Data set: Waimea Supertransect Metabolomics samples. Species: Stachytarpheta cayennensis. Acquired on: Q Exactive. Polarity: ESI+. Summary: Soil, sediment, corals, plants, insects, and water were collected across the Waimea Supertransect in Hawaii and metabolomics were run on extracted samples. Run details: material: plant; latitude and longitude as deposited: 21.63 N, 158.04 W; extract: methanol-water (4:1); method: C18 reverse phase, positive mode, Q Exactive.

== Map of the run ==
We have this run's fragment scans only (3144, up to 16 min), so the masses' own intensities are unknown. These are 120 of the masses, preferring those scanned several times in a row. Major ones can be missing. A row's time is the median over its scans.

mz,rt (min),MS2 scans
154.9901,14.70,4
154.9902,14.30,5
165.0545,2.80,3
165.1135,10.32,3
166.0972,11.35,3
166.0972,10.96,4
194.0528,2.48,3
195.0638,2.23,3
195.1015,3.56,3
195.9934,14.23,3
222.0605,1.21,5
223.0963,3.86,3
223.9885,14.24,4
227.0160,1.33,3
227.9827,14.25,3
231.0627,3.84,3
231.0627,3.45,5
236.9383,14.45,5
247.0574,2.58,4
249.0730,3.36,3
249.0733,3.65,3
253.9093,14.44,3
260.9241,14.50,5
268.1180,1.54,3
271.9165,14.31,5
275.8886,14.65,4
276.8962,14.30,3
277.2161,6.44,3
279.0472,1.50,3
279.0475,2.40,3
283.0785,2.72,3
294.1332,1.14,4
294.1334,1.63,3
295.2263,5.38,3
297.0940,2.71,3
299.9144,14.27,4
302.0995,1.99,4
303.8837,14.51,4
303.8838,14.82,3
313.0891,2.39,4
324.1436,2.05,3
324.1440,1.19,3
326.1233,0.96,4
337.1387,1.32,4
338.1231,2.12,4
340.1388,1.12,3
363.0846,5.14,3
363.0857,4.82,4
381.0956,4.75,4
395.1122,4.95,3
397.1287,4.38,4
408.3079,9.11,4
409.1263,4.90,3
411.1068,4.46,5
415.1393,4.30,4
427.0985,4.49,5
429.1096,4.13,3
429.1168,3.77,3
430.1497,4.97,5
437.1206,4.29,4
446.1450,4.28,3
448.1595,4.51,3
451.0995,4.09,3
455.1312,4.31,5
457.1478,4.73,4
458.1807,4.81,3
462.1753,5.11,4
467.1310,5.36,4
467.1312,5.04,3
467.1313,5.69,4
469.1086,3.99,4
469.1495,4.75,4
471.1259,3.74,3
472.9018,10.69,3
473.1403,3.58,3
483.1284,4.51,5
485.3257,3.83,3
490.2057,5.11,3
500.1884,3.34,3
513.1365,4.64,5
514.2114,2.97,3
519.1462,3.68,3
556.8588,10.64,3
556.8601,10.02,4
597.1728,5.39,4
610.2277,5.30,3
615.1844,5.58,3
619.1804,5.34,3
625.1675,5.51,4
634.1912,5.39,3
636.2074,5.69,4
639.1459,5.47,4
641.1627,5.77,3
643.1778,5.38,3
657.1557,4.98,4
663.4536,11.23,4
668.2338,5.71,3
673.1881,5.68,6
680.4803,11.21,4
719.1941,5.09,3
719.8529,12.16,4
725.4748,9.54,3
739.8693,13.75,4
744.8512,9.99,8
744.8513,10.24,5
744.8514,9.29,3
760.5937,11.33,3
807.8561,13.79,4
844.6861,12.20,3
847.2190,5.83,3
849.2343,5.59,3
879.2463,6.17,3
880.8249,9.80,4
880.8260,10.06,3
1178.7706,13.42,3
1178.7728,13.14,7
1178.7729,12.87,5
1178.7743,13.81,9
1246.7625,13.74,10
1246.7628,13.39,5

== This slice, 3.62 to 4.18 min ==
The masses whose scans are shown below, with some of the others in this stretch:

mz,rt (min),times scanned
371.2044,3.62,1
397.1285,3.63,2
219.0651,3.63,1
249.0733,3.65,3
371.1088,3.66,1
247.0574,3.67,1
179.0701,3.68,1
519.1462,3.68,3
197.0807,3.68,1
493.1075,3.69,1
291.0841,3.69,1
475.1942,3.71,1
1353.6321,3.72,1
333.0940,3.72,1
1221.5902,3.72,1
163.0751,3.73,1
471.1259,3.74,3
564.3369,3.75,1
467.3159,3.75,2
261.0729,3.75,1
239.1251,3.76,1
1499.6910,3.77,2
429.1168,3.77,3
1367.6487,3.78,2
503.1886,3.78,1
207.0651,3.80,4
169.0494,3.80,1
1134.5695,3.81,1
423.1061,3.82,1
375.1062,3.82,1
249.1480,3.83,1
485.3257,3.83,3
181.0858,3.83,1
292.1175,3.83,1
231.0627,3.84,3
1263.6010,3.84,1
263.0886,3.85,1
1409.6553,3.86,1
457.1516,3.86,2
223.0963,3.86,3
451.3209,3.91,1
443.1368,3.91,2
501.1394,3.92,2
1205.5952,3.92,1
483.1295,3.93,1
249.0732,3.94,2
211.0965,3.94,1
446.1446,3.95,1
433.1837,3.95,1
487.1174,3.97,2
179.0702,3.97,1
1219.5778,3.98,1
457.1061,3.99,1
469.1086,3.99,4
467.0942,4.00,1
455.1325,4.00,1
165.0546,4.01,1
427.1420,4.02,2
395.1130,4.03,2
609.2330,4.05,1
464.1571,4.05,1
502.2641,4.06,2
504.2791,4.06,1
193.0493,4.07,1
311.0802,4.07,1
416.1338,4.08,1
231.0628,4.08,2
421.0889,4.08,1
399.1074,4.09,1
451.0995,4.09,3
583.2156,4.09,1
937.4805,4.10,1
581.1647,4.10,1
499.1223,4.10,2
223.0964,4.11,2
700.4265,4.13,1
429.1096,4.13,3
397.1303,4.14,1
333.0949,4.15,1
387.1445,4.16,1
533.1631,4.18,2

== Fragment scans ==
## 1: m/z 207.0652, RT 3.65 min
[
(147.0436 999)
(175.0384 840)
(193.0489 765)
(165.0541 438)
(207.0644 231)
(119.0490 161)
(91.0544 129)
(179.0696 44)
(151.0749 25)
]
The ion is C11H11O4+. May be an in-source fragment.
Assigned peaks: m/z 207.0644 C11H11O4+ precursor | m/z 175.0384 C10H7O3+ | m/z 165.0541 C9H9O3+ | m/z 147.0436 C9H7O2+ | m/z 119.0490 C8H7O+ | m/z 91.0544 C7H7+

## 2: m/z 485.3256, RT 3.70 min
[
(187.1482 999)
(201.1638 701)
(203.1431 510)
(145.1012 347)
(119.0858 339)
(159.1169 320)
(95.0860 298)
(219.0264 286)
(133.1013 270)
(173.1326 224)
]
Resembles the [M+H]+ spectrum of ilexgeninA (CC1CCC2(C(=O)O)CCC3(C)C(=CCC4C5(C)CCC(O)C(C)(C(=O)O)C5CCC43C)C2C1(C)O, m/z 503.3367); the precursor differs by -H2O. 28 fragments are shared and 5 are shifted. Ion formula C30H45O5+. The scaffold is a hypothesis.
Assigned peaks: m/z 203.1431 C14H19O+ | m/z 201.1638 C15H21+ | m/z 187.1482 C14H19+ | m/z 173.1326 C13H17+ | m/z 159.1169 C12H15+ | m/z 145.1012 C11H13+ | m/z 133.1013 C10H13+ | m/z 119.0858 C9H11+ | m/z 95.0860 C7H11+

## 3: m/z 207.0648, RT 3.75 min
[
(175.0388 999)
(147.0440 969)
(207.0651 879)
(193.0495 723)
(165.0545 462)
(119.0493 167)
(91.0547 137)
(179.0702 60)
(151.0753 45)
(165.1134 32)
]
The ion is C11H11O4+.
Assigned peaks: m/z 207.0651 C11H11O4+ precursor | m/z 193.0495 C10H9O4+ | m/z 179.0702 C10H11O3+ | m/z 175.0388 C10H7O3+ | m/z 165.0545 C9H9O3+ | m/z 151.0753 C9H11O2+ | m/z 147.0440 C9H7O2+ | m/z 119.0493 C8H7O+ | m/z 91.0547 C7H7+

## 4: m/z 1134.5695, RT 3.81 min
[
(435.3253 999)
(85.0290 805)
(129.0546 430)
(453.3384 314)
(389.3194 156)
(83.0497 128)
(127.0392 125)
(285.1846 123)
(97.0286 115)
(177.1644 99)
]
Ion C54H88NO24+, likely [M+NH4]+ of C54H84O24; structure open.
Assigned peaks: m/z 453.3384 C30H45O3+ | m/z 435.3253 C30H43O2+ | m/z 285.1846 C19H25O2+ | m/z 177.1644 C13H21+ | m/z 129.0546 C6H9O3+ | m/z 127.0392 C6H7O3+ | m/z 97.0286 C5H5O2+ | m/z 85.0290 C4H5O2+ | m/z 83.0497 C5H7O+

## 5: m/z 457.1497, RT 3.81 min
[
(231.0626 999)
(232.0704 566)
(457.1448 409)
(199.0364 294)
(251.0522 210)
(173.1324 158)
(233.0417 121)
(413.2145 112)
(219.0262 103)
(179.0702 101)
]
By mass alone: 173.1324 C13H17+. No confident formula. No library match.

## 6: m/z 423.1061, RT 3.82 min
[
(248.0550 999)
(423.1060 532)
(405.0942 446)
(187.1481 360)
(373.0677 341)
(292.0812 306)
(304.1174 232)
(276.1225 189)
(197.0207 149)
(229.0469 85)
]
Ion C21H20NaO8+, likely [M+Na]+ of C21H20O8; structure open.

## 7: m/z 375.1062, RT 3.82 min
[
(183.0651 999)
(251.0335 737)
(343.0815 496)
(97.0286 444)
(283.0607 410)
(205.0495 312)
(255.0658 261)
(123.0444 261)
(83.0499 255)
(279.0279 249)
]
Ion C19H19O8+, likely [M+H]+ of C19H18O8; structure open.
Assigned peaks: m/z 343.0815 C18H15O7+ | m/z 283.0607 C16H11O5+ | m/z 255.0658 C15H11O4+ | m/z 205.0495 C11H9O4+ | m/z 183.0651 C9H11O4+ | m/z 123.0444 C7H7O2+ | m/z 97.0286 C5H5O2+ | m/z 83.0499 C5H7O+

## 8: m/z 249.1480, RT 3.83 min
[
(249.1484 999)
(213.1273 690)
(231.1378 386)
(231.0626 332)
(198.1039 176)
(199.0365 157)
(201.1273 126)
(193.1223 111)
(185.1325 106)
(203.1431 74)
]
Ion C15H21O3+, likely [M+H]+ of C15H20O3; structure open. Class: Indanes.
Assigned peaks: m/z 249.1484 C15H21O3+ precursor | m/z 231.1378 C15H19O2+ | m/z 213.1273 C15H17O+ | m/z 203.1431 C14H19O+ | m/z 201.1273 C14H17O+ | m/z 198.1039 C14H14O+• | m/z 193.1223 C12H17O2+ | m/z 185.1325 C14H17+

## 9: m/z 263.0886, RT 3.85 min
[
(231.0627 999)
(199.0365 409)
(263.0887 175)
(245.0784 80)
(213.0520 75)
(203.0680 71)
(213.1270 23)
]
Ion C12H16NaO5+, likely [M+Na]+ of C12H16O5; structure open. A better scan would help confirm this.
Assigned peaks: m/z 263.0887 C12H16NaO5+ precursor | m/z 245.0784 C12H14NaO4+ | m/z 231.0627 C11H12NaO4+ | m/z 203.0680 C10H12NaO3+

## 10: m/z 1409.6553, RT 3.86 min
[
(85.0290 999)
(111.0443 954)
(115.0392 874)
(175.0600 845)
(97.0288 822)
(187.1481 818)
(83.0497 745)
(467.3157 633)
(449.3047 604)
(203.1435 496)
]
By mass alone: 115.0392 C5H7O3+, 111.0443 C6H7O2+, 97.0288 C5H5O2+, 85.0290 C4H5O2+, 83.0497 C5H7O+. No confident formula. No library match.

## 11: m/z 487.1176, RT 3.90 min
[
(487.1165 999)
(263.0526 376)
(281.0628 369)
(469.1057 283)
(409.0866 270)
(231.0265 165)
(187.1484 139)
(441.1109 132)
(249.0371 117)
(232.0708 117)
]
No confident formula. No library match.

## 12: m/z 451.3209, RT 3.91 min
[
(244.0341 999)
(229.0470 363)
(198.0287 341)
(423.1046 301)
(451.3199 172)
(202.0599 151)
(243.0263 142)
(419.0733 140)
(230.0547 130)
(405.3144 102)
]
The ion is C30H43O3+. A better scan would help confirm this. Much of the strong signal is not assigned to this ion.

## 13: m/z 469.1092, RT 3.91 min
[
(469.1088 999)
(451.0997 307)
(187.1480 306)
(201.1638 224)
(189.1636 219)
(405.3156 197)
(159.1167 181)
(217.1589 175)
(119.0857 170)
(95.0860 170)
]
Precursor loses H2O to 451.0997. Tentative formulas, best first: C17H26O13P+, score 0.57; C22H22NaO10+, score 0.28. Assuming C17H26O13P+: peaks explained: 451.0997 C17H24O12P+, 217.1589 C15H21O+, 201.1638 C15H21+, 189.1636 C14H21+, 187.1480 C14H19+, 159.1167 C12H15+, 119.0857 C9H11+, 95.0860 C7H11+. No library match.

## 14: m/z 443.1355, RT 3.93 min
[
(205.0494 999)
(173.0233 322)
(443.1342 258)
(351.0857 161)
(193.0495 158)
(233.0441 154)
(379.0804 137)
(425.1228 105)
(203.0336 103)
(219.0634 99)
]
Likely metal adduct ion.

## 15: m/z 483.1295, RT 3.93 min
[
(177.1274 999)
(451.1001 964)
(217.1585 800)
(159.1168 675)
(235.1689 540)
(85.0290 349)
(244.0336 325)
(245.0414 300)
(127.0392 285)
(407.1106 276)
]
By mass alone: 159.1168 C12H15+, 127.0392 C6H7O3+, 85.0290 C4H5O2+. No confident formula. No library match.

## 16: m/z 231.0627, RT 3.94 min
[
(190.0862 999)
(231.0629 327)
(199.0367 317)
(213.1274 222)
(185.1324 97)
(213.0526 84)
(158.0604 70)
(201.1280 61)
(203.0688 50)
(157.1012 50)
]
Ion formula probably C11H12NaO4+. A better scan would help confirm this. Much of the strong signal is not assigned to this ion.

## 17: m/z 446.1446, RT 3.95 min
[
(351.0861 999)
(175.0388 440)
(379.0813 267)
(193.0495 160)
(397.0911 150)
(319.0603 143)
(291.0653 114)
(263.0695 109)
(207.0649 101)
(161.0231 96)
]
Ion formula probably C22H24NO9+.
Assigned peaks: m/z 397.0911 C21H17O8+ | m/z 379.0813 C21H15O7+ | m/z 351.0861 C20H15O6+ | m/z 319.0603 C19H11O5+ | m/z 207.0649 C11H11O4+ | m/z 193.0495 C10H9O4+ | m/z 175.0388 C10H7O3+ | m/z 161.0231 C9H5O3+
Ranked candidates for C22H20O9 [M+NH4]+: Rutilantinone, CCC1(O)CC(O)c2c(cc3c(c2O)C(=O)c2c(O)ccc(O)c2C3=O)C1C(=O)OC, p=0.14 | other, p=0.86

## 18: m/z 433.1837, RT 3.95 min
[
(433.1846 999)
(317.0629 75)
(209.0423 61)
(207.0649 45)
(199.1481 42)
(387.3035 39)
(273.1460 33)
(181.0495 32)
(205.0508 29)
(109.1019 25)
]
Ion formula probably C21H30NaO8+.
Assigned peaks: m/z 433.1846 C21H30NaO8+ precursor | m/z 317.0629 C14H14NaO7+ | m/z 273.1460 C15H22NaO3+ | m/z 209.0423 C8H10NaO5+ | m/z 207.0649 C11H11O4+ | m/z 205.0508 C11H9O4+ | m/z 199.1481 C15H19+ | m/z 181.0495 C9H9O4+ | m/z 109.1019 C8H13+
Ranked candidates for C21H30O8 [M+Na]+: Hymenolane, CC(=O)OC1C(OC(C)=O)C2C(C)CC3OC(=O)C(C)C3CC2(C)C1OC(C)=O, p=0.14 | other, p=0.86

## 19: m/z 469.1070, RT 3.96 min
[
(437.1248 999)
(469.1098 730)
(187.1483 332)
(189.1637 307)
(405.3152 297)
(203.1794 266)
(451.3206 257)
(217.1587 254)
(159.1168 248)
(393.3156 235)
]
By mass alone: 159.1168 C12H15+. No confident formula. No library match.

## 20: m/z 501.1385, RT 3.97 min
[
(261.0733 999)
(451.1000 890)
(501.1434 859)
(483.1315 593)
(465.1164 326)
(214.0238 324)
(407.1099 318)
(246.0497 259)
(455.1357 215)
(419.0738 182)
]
Precursor loses CH2O2 to 455.1357. No confident formula. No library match.

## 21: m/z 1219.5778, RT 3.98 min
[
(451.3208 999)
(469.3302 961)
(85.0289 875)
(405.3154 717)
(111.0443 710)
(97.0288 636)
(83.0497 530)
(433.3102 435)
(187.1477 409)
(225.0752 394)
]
Tentatively CC1OC(OC2C(OC(=O)C34CCC(C)(C)CC3C3=CCC5C6(C)CC(O)C(OC7OC(CO)C(O)C(OC8OC(CO)C(O)C(O)C8O)C7O)C(C)(C(=O)O)C6CCC5(C)C3(C)CC4)OCC(O)C2O)C(O)C(O)C1OC1OCC(O)C(O)C1O or a related isomer (C58H92O28, [M+H-H2O]+).
Assigned peaks: m/z 451.3208 C30H43O3+ | m/z 433.3102 C30H41O2+ | m/z 405.3154 C29H41O+ | m/z 225.0752 C11H13O5+ | m/z 187.1477 C14H19+ | m/z 111.0443 C6H7O2+ | m/z 97.0288 C5H5O2+ | m/z 85.0289 C4H5O2+ | m/z 83.0497 C5H7O+

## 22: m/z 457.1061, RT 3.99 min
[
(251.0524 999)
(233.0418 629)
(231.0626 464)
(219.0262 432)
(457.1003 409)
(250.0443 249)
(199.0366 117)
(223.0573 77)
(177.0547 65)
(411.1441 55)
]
Tentative formulas, best first: C16H22N2NaO12+, score 0.35. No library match.

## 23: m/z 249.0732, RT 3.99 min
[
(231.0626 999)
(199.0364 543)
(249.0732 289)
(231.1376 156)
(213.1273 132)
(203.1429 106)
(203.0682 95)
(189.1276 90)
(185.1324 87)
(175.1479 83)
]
[M+Na]+ of C11H14O5; best candidate, uncertain: Genipin, COC(=O)C1=COC(O)C2C(CO)=CCC12.
Assigned peaks: m/z 249.0732 C11H14NaO5+ precursor | m/z 231.0626 C11H12NaO4+ | m/z 203.0682 C10H12NaO3+
Ranked candidates for C11H14O5 [M+Na]+: Genipin, COC(=O)C1=COC(O)C2C(CO)=CCC12, p=0.58 | COC(=O)C1=C2CCC(C)=C2C(O)OC1O, p=0.05 | other, p=0.37

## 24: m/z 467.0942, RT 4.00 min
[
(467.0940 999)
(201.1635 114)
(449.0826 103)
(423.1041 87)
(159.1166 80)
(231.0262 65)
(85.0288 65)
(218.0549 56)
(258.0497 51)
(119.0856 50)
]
Ion C22H20NaO10+, likely [M+Na]+ of C22H20O10; structure open.
Assigned peaks: m/z 467.0940 C22H20NaO10+ precursor | m/z 258.0497 C12H11NaO5+• | m/z 231.0262 C10H8NaO5+ | m/z 218.0549 C10H11NaO4+• | m/z 159.1166 C12H15+ | m/z 119.0856 C9H11+ | m/z 85.0288 C4H5O2+
Ranked candidates for C22H20O10 [M+Na]+: Enterocin, COc1cc(C2C3(O)C(O)C4CC2(O)C(O)(C(=O)O4)C3C(=O)c2ccccc2)oc(=O)c1, p=0.08 | JBIR-85, COc1cc(O)c2c(c1O)C(=O)C13CC4C(CC1C(C)=O)OC(=O)C4(OC)C(O)=C3C2=O, p=0.04 | other, p=0.88

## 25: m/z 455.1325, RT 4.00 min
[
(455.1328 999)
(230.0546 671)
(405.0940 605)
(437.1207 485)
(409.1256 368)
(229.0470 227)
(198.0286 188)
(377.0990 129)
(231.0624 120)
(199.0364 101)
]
Ion formula probably C22H24NaO9+. This ion alone may not settle the call.
Assigned peaks: m/z 455.1328 C22H24NaO9+ precursor | m/z 437.1207 C22H22NaO8+ | m/z 409.1256 C21H22NaO7+ | m/z 377.0990 C20H18NaO6+ | m/z 231.0624 C11H12NaO4+ | m/z 230.0546 C11H11NaO4+• | m/z 229.0470 C11H10NaO4+ | m/z 199.0364 C10H8NaO3+ | m/z 198.0286 C10H7NaO3+•

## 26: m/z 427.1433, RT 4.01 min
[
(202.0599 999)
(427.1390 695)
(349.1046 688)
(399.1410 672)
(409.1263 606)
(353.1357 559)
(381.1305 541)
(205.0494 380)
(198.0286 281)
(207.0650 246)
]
Likely metal adduct ion.

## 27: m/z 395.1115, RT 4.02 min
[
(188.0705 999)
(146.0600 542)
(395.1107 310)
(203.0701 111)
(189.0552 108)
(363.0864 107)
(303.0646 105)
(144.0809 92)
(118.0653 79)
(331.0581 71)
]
Precursor loses CH4O to 363.0864. By mass alone: 144.0809 C10H10N+, 118.0653 C8H8N+. Tentative formulas, best first: C17H20ClN4O5+, score 0.15. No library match.

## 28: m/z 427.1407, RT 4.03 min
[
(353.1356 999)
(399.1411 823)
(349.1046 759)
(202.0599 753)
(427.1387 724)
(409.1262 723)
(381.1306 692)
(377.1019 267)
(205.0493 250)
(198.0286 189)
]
Likely metal adduct ion.

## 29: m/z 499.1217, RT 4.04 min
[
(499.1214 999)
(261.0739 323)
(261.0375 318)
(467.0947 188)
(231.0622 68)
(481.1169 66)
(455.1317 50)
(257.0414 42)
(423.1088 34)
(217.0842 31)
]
Ion formula probably C23H24NaO11+.
Assigned peaks: m/z 499.1214 C23H24NaO11+ precursor | m/z 467.0947 C22H20NaO10+ | m/z 455.1317 C22H24NaO9+ | m/z 423.1088 C23H19O8+ | m/z 261.0739 C12H14NaO5+ | m/z 261.0375 C11H10NaO6+ | m/z 217.0842 C11H14NaO3+

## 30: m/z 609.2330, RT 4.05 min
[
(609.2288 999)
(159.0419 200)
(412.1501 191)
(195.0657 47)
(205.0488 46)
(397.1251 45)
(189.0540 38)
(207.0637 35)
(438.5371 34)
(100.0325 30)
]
Tentatively COc1cc(CC2COC(c3cc(OC)c(OC(CO)C(O)c4ccc(O)c(OC)c4)c(OC)c3)C2CO)ccc1O or a related isomer (C31H38O11, [M+Na]+).
Assigned peaks: m/z 609.2288 C31H38NaO11+ precursor | m/z 412.1501 C21H25NaO7+• | m/z 397.1251 C20H22NaO7+ | m/z 207.0637 C9H12NaO4+ | m/z 195.0657 C10H11O4+ | m/z 159.0419 C8H8NaO2+
Ranked candidates for C31H38O11 [M+Na]+: COc1cc(CC2COC(c3cc(OC)c(OC(CO)C(O)c4ccc(O)c(OC)c4)c(OC)c3)C2CO)ccc1O, p=0.25 | COc1cc(C(O)C(CO)Oc2c(OC)cc(C3Oc4c(OC)cc(CCCO)cc4C3CO)cc2OC)ccc1O, p=0.24 | other, p=0.51

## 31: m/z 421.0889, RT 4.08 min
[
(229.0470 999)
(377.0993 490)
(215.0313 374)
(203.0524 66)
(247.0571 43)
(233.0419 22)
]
Ion formula probably C21H18NaO8+. This ion alone may not settle the call.
Assigned peaks: m/z 377.0993 C20H18NaO6+ | m/z 229.0470 C11H10NaO4+ | m/z 215.0313 C10H8NaO4+

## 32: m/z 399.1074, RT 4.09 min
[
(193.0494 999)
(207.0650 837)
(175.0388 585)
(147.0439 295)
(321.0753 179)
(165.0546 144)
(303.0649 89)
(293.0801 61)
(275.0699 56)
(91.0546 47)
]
Ion formula probably C21H19O8+.
Assigned peaks: m/z 321.0753 C19H13O5+ | m/z 303.0649 C19H11O4+ | m/z 275.0699 C18H11O3+ | m/z 207.0650 C11H11O4+ | m/z 193.0494 C10H9O4+ | m/z 175.0388 C10H7O3+ | m/z 165.0546 C9H9O3+ | m/z 147.0439 C9H7O2+ | m/z 91.0546 C7H7+

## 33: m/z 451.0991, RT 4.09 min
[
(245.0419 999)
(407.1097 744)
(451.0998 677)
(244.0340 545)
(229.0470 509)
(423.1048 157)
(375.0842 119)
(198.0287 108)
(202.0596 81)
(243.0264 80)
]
Ion C22H20NaO9+, likely [M+Na]+ of C22H20O9; structure open.
Assigned peaks: m/z 451.0998 C22H20NaO9+ precursor | m/z 423.1048 C21H20NaO8+ | m/z 407.1097 C21H20NaO7+ | m/z 375.0842 C20H16NaO6+ | m/z 245.0419 C11H10NaO5+ | m/z 244.0340 C11H9NaO5+• | m/z 243.0264 C11H8NaO5+ | m/z 229.0470 C11H10NaO4+ | m/z 198.0287 C10H7NaO3+•

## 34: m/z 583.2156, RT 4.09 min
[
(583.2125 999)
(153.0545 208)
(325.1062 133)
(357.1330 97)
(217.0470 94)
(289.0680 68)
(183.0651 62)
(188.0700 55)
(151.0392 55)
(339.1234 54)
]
No confident formula. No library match.

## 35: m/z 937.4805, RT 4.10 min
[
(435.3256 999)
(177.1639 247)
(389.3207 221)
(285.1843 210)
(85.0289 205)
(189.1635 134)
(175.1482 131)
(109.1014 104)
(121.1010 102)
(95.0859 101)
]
By mass alone: 121.1010 C9H13+, 109.1014 C8H13+, 95.0859 C7H11+, 85.0289 C4H5O2+. No confident formula. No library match.

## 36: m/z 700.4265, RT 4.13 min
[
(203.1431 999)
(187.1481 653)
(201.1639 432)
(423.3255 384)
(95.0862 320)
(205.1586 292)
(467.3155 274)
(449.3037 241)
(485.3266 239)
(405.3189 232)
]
[M+NH4]+ of C36H58O12; probably CC1(C)CCC2(C(=O)OC3OC(CO)C(O)C(O)C3O)CCC3(C)C(=CCC4C5(C)CC(O)C(O)C(CO)(CO)C5CCC43C)C2C1O or a near isomer.
Assigned peaks: m/z 205.1586 C14H21O+ | m/z 203.1431 C14H19O+ | m/z 201.1639 C15H21+ | m/z 187.1481 C14H19+ | m/z 95.0862 C7H11+

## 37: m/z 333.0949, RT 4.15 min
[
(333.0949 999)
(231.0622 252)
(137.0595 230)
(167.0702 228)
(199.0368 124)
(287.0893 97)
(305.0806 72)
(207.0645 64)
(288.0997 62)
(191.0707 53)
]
Ion formula probably C15H18NaO7+.
Assigned peaks: m/z 333.0949 C15H18NaO7+ precursor | m/z 287.0893 C14H16NaO5+ | m/z 199.0368 C10H8NaO3+ | m/z 191.0707 C11H11O3+ | m/z 167.0702 C9H11O3+ | m/z 137.0595 C8H9O2+

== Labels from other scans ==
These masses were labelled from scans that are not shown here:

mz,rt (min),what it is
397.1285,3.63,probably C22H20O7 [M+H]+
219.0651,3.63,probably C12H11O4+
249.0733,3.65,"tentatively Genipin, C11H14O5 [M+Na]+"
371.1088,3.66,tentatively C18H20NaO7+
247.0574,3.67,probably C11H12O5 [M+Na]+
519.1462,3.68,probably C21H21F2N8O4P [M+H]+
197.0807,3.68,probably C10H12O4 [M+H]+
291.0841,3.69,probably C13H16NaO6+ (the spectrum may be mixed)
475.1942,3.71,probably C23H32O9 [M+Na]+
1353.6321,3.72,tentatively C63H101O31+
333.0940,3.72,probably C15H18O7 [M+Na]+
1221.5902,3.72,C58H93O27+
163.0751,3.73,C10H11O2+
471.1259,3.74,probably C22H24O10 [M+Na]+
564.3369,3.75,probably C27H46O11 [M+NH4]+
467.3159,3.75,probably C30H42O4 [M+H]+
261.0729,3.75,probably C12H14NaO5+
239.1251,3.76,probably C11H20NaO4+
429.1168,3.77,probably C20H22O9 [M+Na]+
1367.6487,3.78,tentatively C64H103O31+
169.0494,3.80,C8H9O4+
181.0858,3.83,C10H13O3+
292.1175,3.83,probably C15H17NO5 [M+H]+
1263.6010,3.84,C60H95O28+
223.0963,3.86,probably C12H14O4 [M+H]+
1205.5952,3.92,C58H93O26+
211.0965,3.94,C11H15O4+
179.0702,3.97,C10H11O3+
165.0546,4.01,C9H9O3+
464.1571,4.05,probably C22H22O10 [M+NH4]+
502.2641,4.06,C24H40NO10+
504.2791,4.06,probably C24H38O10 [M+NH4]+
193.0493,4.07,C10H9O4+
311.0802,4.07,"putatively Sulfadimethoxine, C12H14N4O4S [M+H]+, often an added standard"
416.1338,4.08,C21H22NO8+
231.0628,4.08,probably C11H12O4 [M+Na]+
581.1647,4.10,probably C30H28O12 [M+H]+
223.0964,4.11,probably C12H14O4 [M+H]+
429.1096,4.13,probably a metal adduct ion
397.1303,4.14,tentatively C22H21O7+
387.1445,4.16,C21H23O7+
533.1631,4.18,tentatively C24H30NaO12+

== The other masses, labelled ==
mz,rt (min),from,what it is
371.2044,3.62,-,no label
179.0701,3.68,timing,probably [M+H-H2O]+ of the molecule that gives 197.0807 (C10H12O4)
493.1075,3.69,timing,probably [M+2Na-H]+ of the molecule that gives 471.1259 (C22H24O10)
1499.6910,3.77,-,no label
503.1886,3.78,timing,probably [2M+Na]+ of the molecule that gives 263.0886 (C12H16O5)
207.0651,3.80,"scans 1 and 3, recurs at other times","probably C11H11O4+ (perhaps background, or a peak's tail)"
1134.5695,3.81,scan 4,probably C54H84O24 [M+NH4]+
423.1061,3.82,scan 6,probably C21H20O8 [M+Na]+
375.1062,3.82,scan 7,probably C19H18O8 [M+H]+
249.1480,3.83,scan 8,probably C15H20O3 [M+H]+
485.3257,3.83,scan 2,C30H45O5+
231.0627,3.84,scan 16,tentatively C11H12NaO4+ (the spectrum may be mixed)
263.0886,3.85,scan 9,probably C12H16O5 [M+Na]+
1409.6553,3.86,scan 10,no label
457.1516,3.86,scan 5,no label
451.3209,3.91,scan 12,probably C30H43O3+ (the spectrum may be mixed)
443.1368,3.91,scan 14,probably a metal adduct ion
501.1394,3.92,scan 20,no label
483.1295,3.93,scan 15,no label
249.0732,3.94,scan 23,"tentatively Genipin, C11H14O5 [M+Na]+"
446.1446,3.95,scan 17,tentatively C22H24NO9+
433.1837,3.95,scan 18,tentatively C21H30NaO8+
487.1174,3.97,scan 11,no label
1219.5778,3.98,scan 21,"tentatively CC1OC(OC2C(OC(=O)C34CCC(C)(C)CC3C3=CCC5C6(C)CC(O)C(OC7OC(CO)C(O)C(OC8OC(CO)C(O)C(O)C8O)C7O)C(C)(C(=O)O)C6CCC5(C)C3(C)CC4)OCC(O)C2O)C(O)C(O)C1OC1OCC(O)C(O)C1O or an isomer, C58H92O28 [M+H-H2O]+"
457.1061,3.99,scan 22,no label
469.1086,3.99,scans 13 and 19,no label
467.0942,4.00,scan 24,probably C22H20O10 [M+Na]+
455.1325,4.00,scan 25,tentatively C22H24NaO9+
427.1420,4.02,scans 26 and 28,probably a metal adduct ion
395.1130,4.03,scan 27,no label
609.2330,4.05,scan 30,"tentatively COc1cc(CC2COC(c3cc(OC)c(OC(CO)C(O)c4ccc(O)c(OC)c4)c(OC)c3)C2CO)ccc1O or an isomer, C31H38O11 [M+Na]+"
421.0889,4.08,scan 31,tentatively C21H18NaO8+
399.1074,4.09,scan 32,tentatively C21H19O8+
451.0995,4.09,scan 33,probably C22H20O9 [M+Na]+
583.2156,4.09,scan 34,no label
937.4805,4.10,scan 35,no label
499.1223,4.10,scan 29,tentatively C23H24NaO11+
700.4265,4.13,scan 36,"likely CC1(C)CCC2(C(=O)OC3OC(CO)C(O)C(O)C3O)CCC3(C)C(=CCC4C5(C)CC(O)C(O)C(CO)(CO)C5CCC43C)C2C1O or an isomer, C36H58O12 [M+NH4]+"
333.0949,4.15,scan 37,tentatively C15H18NaO7+

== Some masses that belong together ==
- At 3.68 min, 2 masses probably come from one molecule, C10H12O4: 197.0807 [M+H]+ and 179.0701 [M+H-H2O]+.
- At 3.74 min, 2 masses probably come from one molecule, C22H24O10: 471.1259 [M+Na]+ and 493.1075 [M+2Na-H]+.
- At 3.85 min, 2 masses probably come from one molecule, C12H16O5: 263.0886 [M+Na]+ and 503.1886 [2M+Na]+.